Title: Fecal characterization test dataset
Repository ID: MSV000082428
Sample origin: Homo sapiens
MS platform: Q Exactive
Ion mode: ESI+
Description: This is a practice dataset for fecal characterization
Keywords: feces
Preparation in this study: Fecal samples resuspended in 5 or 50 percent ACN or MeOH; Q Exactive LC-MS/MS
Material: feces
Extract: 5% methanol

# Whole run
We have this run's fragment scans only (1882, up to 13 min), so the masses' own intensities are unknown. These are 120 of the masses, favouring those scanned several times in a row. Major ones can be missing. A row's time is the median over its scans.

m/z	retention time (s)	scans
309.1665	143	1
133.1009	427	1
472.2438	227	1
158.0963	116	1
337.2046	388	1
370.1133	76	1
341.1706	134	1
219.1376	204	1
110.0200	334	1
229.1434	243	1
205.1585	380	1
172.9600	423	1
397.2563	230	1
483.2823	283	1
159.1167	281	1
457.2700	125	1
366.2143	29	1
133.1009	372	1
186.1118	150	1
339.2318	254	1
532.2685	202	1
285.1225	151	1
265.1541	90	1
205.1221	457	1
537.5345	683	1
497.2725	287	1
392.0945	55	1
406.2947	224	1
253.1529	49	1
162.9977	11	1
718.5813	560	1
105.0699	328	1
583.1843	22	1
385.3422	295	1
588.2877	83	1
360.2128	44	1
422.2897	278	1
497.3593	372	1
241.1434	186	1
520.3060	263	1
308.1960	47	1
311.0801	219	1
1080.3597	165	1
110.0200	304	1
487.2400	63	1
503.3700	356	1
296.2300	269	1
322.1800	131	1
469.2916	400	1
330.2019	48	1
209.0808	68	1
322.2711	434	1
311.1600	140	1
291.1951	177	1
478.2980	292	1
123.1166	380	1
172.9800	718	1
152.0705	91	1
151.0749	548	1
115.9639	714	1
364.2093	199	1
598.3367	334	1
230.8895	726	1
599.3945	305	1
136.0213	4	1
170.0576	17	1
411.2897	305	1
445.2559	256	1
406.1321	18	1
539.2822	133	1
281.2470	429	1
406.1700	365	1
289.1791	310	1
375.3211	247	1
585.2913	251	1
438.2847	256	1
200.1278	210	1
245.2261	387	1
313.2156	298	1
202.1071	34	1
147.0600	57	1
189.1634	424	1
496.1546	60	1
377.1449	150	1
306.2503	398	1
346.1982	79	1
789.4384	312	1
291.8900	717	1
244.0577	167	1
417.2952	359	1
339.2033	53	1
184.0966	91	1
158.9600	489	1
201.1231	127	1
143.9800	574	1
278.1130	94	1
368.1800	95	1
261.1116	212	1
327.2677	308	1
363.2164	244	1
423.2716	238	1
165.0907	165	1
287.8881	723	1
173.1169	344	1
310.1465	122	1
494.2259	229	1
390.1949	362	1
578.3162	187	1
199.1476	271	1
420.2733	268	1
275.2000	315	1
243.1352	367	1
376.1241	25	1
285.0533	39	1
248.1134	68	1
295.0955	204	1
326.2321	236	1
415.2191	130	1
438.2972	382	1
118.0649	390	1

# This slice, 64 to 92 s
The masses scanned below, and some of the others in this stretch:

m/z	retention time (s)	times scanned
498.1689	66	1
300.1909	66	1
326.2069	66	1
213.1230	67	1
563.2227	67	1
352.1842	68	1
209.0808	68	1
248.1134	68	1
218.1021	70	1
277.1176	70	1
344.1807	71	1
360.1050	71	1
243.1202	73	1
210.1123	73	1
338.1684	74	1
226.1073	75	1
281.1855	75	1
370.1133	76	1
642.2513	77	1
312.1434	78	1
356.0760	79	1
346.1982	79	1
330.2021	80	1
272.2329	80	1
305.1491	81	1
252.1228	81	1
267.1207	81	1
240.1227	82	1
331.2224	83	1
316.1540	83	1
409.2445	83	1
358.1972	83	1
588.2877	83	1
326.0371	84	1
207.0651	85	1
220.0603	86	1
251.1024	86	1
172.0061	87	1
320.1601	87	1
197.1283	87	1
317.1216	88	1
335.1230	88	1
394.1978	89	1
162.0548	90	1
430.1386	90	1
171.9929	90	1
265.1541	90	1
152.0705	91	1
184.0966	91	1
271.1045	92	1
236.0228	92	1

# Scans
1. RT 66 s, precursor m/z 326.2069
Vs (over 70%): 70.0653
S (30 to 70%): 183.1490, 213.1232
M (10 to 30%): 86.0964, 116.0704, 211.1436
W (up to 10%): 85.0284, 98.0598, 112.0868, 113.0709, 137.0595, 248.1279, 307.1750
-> Ion C16H28N3O4+, likely [M+H]+ of C16H27N3O4; structure open. Likely class: Polypeptides.
Peak formulas, by exact mass: 70.0653 C4H8N+ | 85.0284 C4H5O2+ | 86.0964 C5H12N+ | 98.0598 C5H8NO+ | 113.0709 C5H9N2O+ | 116.0704 C5H10NO2+ | 137.0595 C8H9O2+ | 183.1490 C10H19N2O+ | 211.1436 C11H19N2O2+ | 213.1232 C10H17N2O3+
Chance of each structure for C16H27N3O4 [M+H]+: Ile-Pro-Pro, CCC(C)C(N)C(=O)N1CCCC1C(=O)N1CCCC1C(=O)O (56%) | Leu-Pro-Pro, CC(C)CC(N)C(=O)N1CCCC1C(=O)N1CCCC1C(=O)O (13%) | none of these (31%)

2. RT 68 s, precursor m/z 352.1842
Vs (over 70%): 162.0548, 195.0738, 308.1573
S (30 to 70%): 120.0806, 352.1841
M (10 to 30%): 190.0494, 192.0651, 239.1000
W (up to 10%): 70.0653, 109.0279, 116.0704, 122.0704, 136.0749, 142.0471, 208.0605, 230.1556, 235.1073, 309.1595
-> Ion C15H27N3NaO5+, likely [M+Na]+ of C15H27N3O5; structure open.
Peak formulas, by exact mass: 70.0653 C4H8N+ | 109.0279 C6H5O2+ | 116.0704 C5H10NO2+ | 120.0806 C8H10N+ | 142.0471 C4H9NNaO3+ | 162.0548 C9H8NO2+ | 190.0494 C10H8NO3+ | 192.0651 C10H10NO3+ | 195.0738 C7H12N2NaO3+ | 235.1073 C12H15N2O3+ | 239.1000 C9H16N2NaO4+ | 308.1573 C13H23N3NaO4+ | 352.1841 precursor

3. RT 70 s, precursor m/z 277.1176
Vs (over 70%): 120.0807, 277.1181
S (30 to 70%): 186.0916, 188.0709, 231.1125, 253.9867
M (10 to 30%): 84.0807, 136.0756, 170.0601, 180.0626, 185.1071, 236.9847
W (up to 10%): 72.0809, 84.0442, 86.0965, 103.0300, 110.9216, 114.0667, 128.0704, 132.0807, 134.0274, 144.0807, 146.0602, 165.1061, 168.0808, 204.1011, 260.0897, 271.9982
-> Composition C14H17N2O4+; not identified further.
Peak formulas, by exact mass: 72.0809 C4H10N+ | 84.0442 C4H6NO+ | 84.0807 C5H10N+ | 86.0965 C5H12N+ | 120.0807 C8H10N+ | 128.0704 C6H10NO2+ | 132.0807 C9H10N+ | 136.0756 C8H10NO+ | 144.0807 C10H10N+ | 146.0602 C9H8NO+ | 168.0808 C12H10N+ | 170.0601 C11H8NO+ | 185.1071 C12H13N2+ | 186.0916 C12H12NO+ | 188.0709 C11H10NO2+ | 204.1011 C12H14NO2+ | 231.1125 C13H15N2O2+ | 277.1181 precursor
Chance of each structure for C14H18N2O5 [M+H-H2O]+: Glutamylphenylalanine, NC(CCC(=O)NC(Cc1ccccc1)C(=O)O)C(=O)O (20%) | none of these (80%)

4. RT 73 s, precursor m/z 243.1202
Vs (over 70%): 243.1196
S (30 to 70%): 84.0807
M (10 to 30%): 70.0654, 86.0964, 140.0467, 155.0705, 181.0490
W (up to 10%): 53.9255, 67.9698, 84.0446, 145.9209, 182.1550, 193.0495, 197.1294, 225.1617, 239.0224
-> Fragments with one fitting formula: 86.0964 C5H12N+, 84.0807 C5H10N+, 84.0446 C4H6NO+, 70.0654 C4H8N+. Commonly read as 86.0964 (leucine or isoleucine immonium), 84.0807 (lysine or pipecolate immonium), 70.0654 (proline immonium), though other structures fit.

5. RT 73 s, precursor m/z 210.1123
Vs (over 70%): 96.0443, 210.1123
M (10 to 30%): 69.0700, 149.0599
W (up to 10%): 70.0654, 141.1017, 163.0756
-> Tentative composition C11H16NO3+.
Peak formulas, by exact mass: 69.0700 C5H9+ | 70.0654 C4H8N+ | 96.0443 C5H6NO+ | 149.0599 C9H9O2+ | 163.0756 C10H11O2+ | 210.1123 precursor
Chance of each structure for C11H15NO3 [M+H]+: 6-(4-oxo-1-pyridinyl)hexanoic acid, O=C(O)CCCCCn1ccc(=O)cc1 (11%) | 6-pyridin-3-yloxyhexanoic acid, O=C(O)CCCCCOc1cccnc1 (5%) | none of these (84%)

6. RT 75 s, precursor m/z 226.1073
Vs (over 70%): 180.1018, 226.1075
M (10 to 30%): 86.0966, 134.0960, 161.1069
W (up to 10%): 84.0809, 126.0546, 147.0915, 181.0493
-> Ion C11H16NO4+, likely [M+H]+ of C11H15NO4; structure open.
Peak formulas, by exact mass: 84.0809 C5H10N+ | 86.0966 C5H12N+ | 126.0546 C6H8NO2+ | 134.0960 C9H12N+ | 180.1018 C10H14NO2+ | 181.0493 C9H9O4+ | 226.1075 precursor

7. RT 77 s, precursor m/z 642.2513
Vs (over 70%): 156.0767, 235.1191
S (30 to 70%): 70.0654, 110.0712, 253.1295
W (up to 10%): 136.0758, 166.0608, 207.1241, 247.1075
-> Composition C29H36N7O10+; not identified further. Likely class: Polypeptides.
Peak formulas, by exact mass: 70.0654 C4H8N+ | 110.0712 C5H8N3+ | 156.0767 C6H10N3O2+ | 166.0608 C7H8N3O2+ | 207.1241 C10H15N4O+ | 235.1191 C11H15N4O2+ | 253.1295 C11H17N4O3+

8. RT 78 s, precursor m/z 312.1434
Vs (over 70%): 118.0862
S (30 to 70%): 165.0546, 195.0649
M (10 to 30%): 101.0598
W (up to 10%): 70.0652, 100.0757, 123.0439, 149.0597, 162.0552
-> Tentative composition C15H22NO6+.
Peak formulas, by exact mass: 100.0757 C5H10NO+ | 101.0598 C5H9O2+ | 118.0862 C5H12NO2+ | 123.0439 C7H7O2+ | 149.0597 C9H9O2+ | 162.0552 C9H8NO2+ | 165.0546 C9H9O3+ | 195.0649 C10H11O4+

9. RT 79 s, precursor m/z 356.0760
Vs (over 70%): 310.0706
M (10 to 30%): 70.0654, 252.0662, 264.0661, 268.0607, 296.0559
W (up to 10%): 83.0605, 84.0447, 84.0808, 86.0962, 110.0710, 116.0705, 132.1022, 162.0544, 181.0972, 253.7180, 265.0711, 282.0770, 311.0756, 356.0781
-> Tentative composition C18H14NO7+. Another ion of the same compound would help confirm this.
Peak formulas, by exact mass: 252.0662 C15H10NO3+ | 264.0661 C16H10NO3+ | 268.0607 C15H10NO4+ | 282.0770 C16H12NO4+ | 296.0559 C16H10NO5+ | 310.0706 C17H12NO5+ | 356.0781 precursor

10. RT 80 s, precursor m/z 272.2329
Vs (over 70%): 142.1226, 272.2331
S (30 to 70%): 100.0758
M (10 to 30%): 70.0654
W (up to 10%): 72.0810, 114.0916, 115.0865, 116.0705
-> Composition C14H30N3O2+; not identified further.
Peak formulas, by exact mass: 70.0654 C4H8N+ | 72.0810 C4H10N+ | 100.0758 C5H10NO+ | 114.0916 C6H12NO+ | 115.0865 C5H11N2O+ | 116.0705 C5H10NO2+ | 142.1226 C8H16NO+ | 272.2331 precursor

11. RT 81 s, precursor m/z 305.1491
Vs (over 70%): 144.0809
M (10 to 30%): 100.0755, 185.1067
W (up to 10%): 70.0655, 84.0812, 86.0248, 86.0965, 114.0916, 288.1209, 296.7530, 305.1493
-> Ion C16H21N2O4+, likely [M+H]+ of C16H20N2O4; structure open.
Peak formulas, by exact mass: 70.0655 C4H8N+ | 84.0812 C5H10N+ | 86.0965 C5H12N+ | 100.0755 C5H10NO+ | 114.0916 C6H12NO+ | 144.0809 C10H10N+ | 185.1067 C12H13N2+ | 305.1493 precursor

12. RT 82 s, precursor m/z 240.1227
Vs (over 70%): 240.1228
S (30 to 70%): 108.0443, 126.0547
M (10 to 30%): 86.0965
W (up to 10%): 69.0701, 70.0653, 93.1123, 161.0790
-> Composition C12H18NO4+; not identified further.
Peak formulas, by exact mass: 69.0701 C5H9+ | 70.0653 C4H8N+ | 86.0965 C5H12N+ | 108.0443 C6H6NO+ | 126.0547 C6H8NO2+ | 240.1228 precursor

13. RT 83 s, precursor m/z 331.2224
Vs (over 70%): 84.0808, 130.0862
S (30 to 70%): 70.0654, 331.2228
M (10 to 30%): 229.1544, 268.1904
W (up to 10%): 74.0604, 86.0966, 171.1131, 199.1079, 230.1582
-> Ion C16H31N2O5+, likely [M+H]+ of C16H30N2O5; structure open. Likely class: Carboxylic acids and derivatives.
Peak formulas, by exact mass: 70.0654 C4H8N+ | 74.0604 C3H8NO+ | 84.0808 C5H10N+ | 86.0966 C5H12N+ | 130.0862 C6H12NO2+ | 171.1131 C8H15N2O2+ | 199.1079 C9H15N2O3+ | 229.1544 C11H21N2O3+ | 268.1904 C15H26NO3+ | 331.2228 precursor

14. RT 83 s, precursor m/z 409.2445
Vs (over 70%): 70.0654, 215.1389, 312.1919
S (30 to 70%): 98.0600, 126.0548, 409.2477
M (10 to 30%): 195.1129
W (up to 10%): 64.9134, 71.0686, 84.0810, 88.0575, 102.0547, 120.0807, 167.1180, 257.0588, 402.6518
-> Formula candidates: C20H33N4O5+ 0.25. Fragments with one fitting formula: 167.1180 C9H15N2O+, 126.0548 C6H8NO2+, 120.0807 C8H10N+, 98.0600 C5H8NO+, 70.0654 C4H8N+. Commonly read as 70.0654 (proline immonium), though other structures fit.

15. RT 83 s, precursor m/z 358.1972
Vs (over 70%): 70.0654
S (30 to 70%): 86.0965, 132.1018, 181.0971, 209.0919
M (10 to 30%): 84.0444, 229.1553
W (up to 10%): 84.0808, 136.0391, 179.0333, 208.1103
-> Ion C16H28N3O6+, likely [M+H]+ of C16H27N3O6; structure open.
Peak formulas, by exact mass: 70.0654 C4H8N+ | 84.0444 C4H6NO+ | 84.0808 C5H10N+ | 86.0965 C5H12N+ | 132.1018 C6H14NO2+ | 179.0333 C9H7O4+ | 181.0971 C9H13N2O2+ | 209.0919 C10H13N2O3+ | 229.1553 C11H21N2O3+
Chance of each structure for C16H27N3O6 [M+H]+: Pro-Glu-Ile, CCC(C)C(NC(=O)C(CCC(=O)O)NC(=O)C1CCCN1)C(=O)O (12%) | Glu-Ile-Pro, CCC(C)C(NC(=O)C(N)CCC(=O)O)C(=O)N1CCCC1C(=O)O (3%) | none of these (85%)

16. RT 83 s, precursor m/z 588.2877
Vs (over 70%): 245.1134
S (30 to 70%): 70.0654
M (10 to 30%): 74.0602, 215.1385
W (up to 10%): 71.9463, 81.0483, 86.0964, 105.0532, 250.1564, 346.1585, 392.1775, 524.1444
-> Ion C25H42N5O11+, likely [M+H]+ of C25H41N5O11; structure open. Likely class: Polypeptides.
Peak formulas, by exact mass: 70.0654 C4H8N+ | 74.0602 C3H8NO+ | 86.0964 C5H12N+ | 215.1385 C10H19N2O3+ | 245.1134 C10H17N2O5+ | 392.1775 C14H26N5O8+
Chance of each structure for C25H41N5O11 [M+H]+: CCC(C)C(NC(=O)C(N)CCC(=O)O)C(=O)NC(C(=O)N1CCCC1C(=O)NC(CCC(=O)O)C(=O)O)C(C)O (in silico) (14%) | CC(C)CC(NC(=O)C(N)CCC(=O)O)C(=O)NC(C(=O)N1CCCC1C(=O)NC(CCC(=O)O)C(=O)O)C(C)O (in silico) (4%) | none of these (82%)

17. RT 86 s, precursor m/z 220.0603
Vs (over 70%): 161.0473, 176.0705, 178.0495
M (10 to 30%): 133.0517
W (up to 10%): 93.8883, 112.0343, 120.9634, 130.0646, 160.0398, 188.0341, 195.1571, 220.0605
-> Composition C11H10NO4+; not identified further.
Peak formulas, by exact mass: 130.0646 C9H8N+ | 133.0517 C8H7NO+• | 160.0398 C9H6NO2+ | 161.0473 C9H7NO2+• | 176.0705 C10H10NO2+ | 178.0495 C9H8NO3+ | 188.0341 C10H6NO3+ | 220.0605 precursor

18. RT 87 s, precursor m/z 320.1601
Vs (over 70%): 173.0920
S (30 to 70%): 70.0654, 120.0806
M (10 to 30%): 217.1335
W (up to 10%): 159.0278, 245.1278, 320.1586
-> Composition C16H22N3O4+; not identified further.
Peak formulas, by exact mass: 70.0654 C4H8N+ | 120.0806 C8H10N+ | 173.0920 C7H13N2O3+ | 217.1335 C13H17N2O+ | 245.1278 C14H17N2O2+ | 320.1586 precursor

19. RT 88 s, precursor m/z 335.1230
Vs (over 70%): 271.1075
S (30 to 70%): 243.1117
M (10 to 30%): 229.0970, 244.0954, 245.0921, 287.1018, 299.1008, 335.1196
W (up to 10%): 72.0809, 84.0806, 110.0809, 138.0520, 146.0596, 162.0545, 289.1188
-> Composition C16H19N2O6+; not identified further.
Peak formulas, by exact mass: 72.0809 C4H10N+ | 84.0806 C5H10N+ | 146.0596 C9H8NO+ | 162.0545 C9H8NO2+ | 229.0970 C13H13N2O2+ | 245.0921 C13H13N2O3+ | 271.1075 C15H15N2O3+ | 287.1018 C15H15N2O4+ | 289.1188 C15H17N2O4+

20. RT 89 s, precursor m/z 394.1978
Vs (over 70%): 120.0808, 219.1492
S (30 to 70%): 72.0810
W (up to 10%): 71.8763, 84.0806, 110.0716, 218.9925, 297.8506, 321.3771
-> Ion C19H28N3O6+, likely [M+H]+ of C19H27N3O6; structure open.
Peak formulas, by exact mass: 72.0810 C4H10N+ | 84.0806 C5H10N+ | 110.0716 C5H8N3+ | 120.0808 C8H10N+ | 219.1492 C13H19N2O+
Chance of each structure for C19H27N3O6 [M+H]+: Phe-Val-Glu, CC(C)C(NC(=O)C(N)Cc1ccccc1)C(=O)NC(CCC(=O)O)C(=O)O (23%) | Val-Phe-Glu, CC(C)C(N)C(=O)NC(Cc1ccccc1)C(=O)NC(CCC(=O)O)C(=O)O (5%) | none of these (72%)

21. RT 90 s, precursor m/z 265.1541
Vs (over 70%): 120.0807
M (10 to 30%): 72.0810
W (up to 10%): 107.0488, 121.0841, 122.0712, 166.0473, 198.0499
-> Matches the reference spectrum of Phenylalanylvaline. Formula C14H20N2O3, ion [M+H]+, structure CC(C)C(NC(=O)C(N)Cc1ccccc1)C(=O)O.
Peak formulas, by exact mass: 72.0810 C4H10N+ valine immonium | 120.0807 C8H10N+ phenylalanine immonium

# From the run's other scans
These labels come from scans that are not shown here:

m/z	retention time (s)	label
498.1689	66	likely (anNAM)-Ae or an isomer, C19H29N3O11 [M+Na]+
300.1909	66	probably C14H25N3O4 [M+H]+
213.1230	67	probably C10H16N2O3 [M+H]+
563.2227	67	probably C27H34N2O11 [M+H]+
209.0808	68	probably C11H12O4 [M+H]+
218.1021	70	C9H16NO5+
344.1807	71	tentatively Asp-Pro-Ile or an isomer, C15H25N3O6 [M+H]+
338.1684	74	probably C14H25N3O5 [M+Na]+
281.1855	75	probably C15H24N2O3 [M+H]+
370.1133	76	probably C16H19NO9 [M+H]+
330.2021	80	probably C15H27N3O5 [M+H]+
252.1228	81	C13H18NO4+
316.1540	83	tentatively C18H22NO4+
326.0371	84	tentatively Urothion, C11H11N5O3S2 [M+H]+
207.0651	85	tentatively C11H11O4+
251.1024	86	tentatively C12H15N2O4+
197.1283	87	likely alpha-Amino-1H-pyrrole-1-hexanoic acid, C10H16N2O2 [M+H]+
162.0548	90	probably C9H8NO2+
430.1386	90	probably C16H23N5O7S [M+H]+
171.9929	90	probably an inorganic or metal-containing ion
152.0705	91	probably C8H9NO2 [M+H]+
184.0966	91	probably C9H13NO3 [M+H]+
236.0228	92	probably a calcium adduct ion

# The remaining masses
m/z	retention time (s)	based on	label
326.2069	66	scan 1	probably C16H27N3O4 [M+H]+
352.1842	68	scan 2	probably C15H27N3O5 [M+Na]+
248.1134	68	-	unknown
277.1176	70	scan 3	C14H17N2O4+
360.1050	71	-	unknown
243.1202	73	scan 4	unknown
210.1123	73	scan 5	tentatively C11H16NO3+
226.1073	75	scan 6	probably C11H15NO4 [M+H]+
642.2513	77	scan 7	C29H36N7O10+
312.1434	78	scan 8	tentatively C15H22NO6+
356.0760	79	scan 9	tentatively C18H14NO7+
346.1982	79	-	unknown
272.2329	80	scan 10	C14H30N3O2+
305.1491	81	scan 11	probably C16H20N2O4 [M+H]+
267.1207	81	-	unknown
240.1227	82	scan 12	C12H18NO4+
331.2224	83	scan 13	probably C16H30N2O5 [M+H]+
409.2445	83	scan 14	unknown
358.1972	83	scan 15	probably C16H27N3O6 [M+H]+
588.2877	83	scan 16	probably C25H41N5O11 [M+H]+
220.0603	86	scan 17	C11H10NO4+
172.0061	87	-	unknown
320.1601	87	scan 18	C16H22N3O4+
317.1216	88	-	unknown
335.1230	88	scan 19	C16H19N2O6+
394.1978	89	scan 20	probably C19H27N3O6 [M+H]+
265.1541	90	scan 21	putatively Phenylalanylvaline, C14H20N2O3 [M+H]+
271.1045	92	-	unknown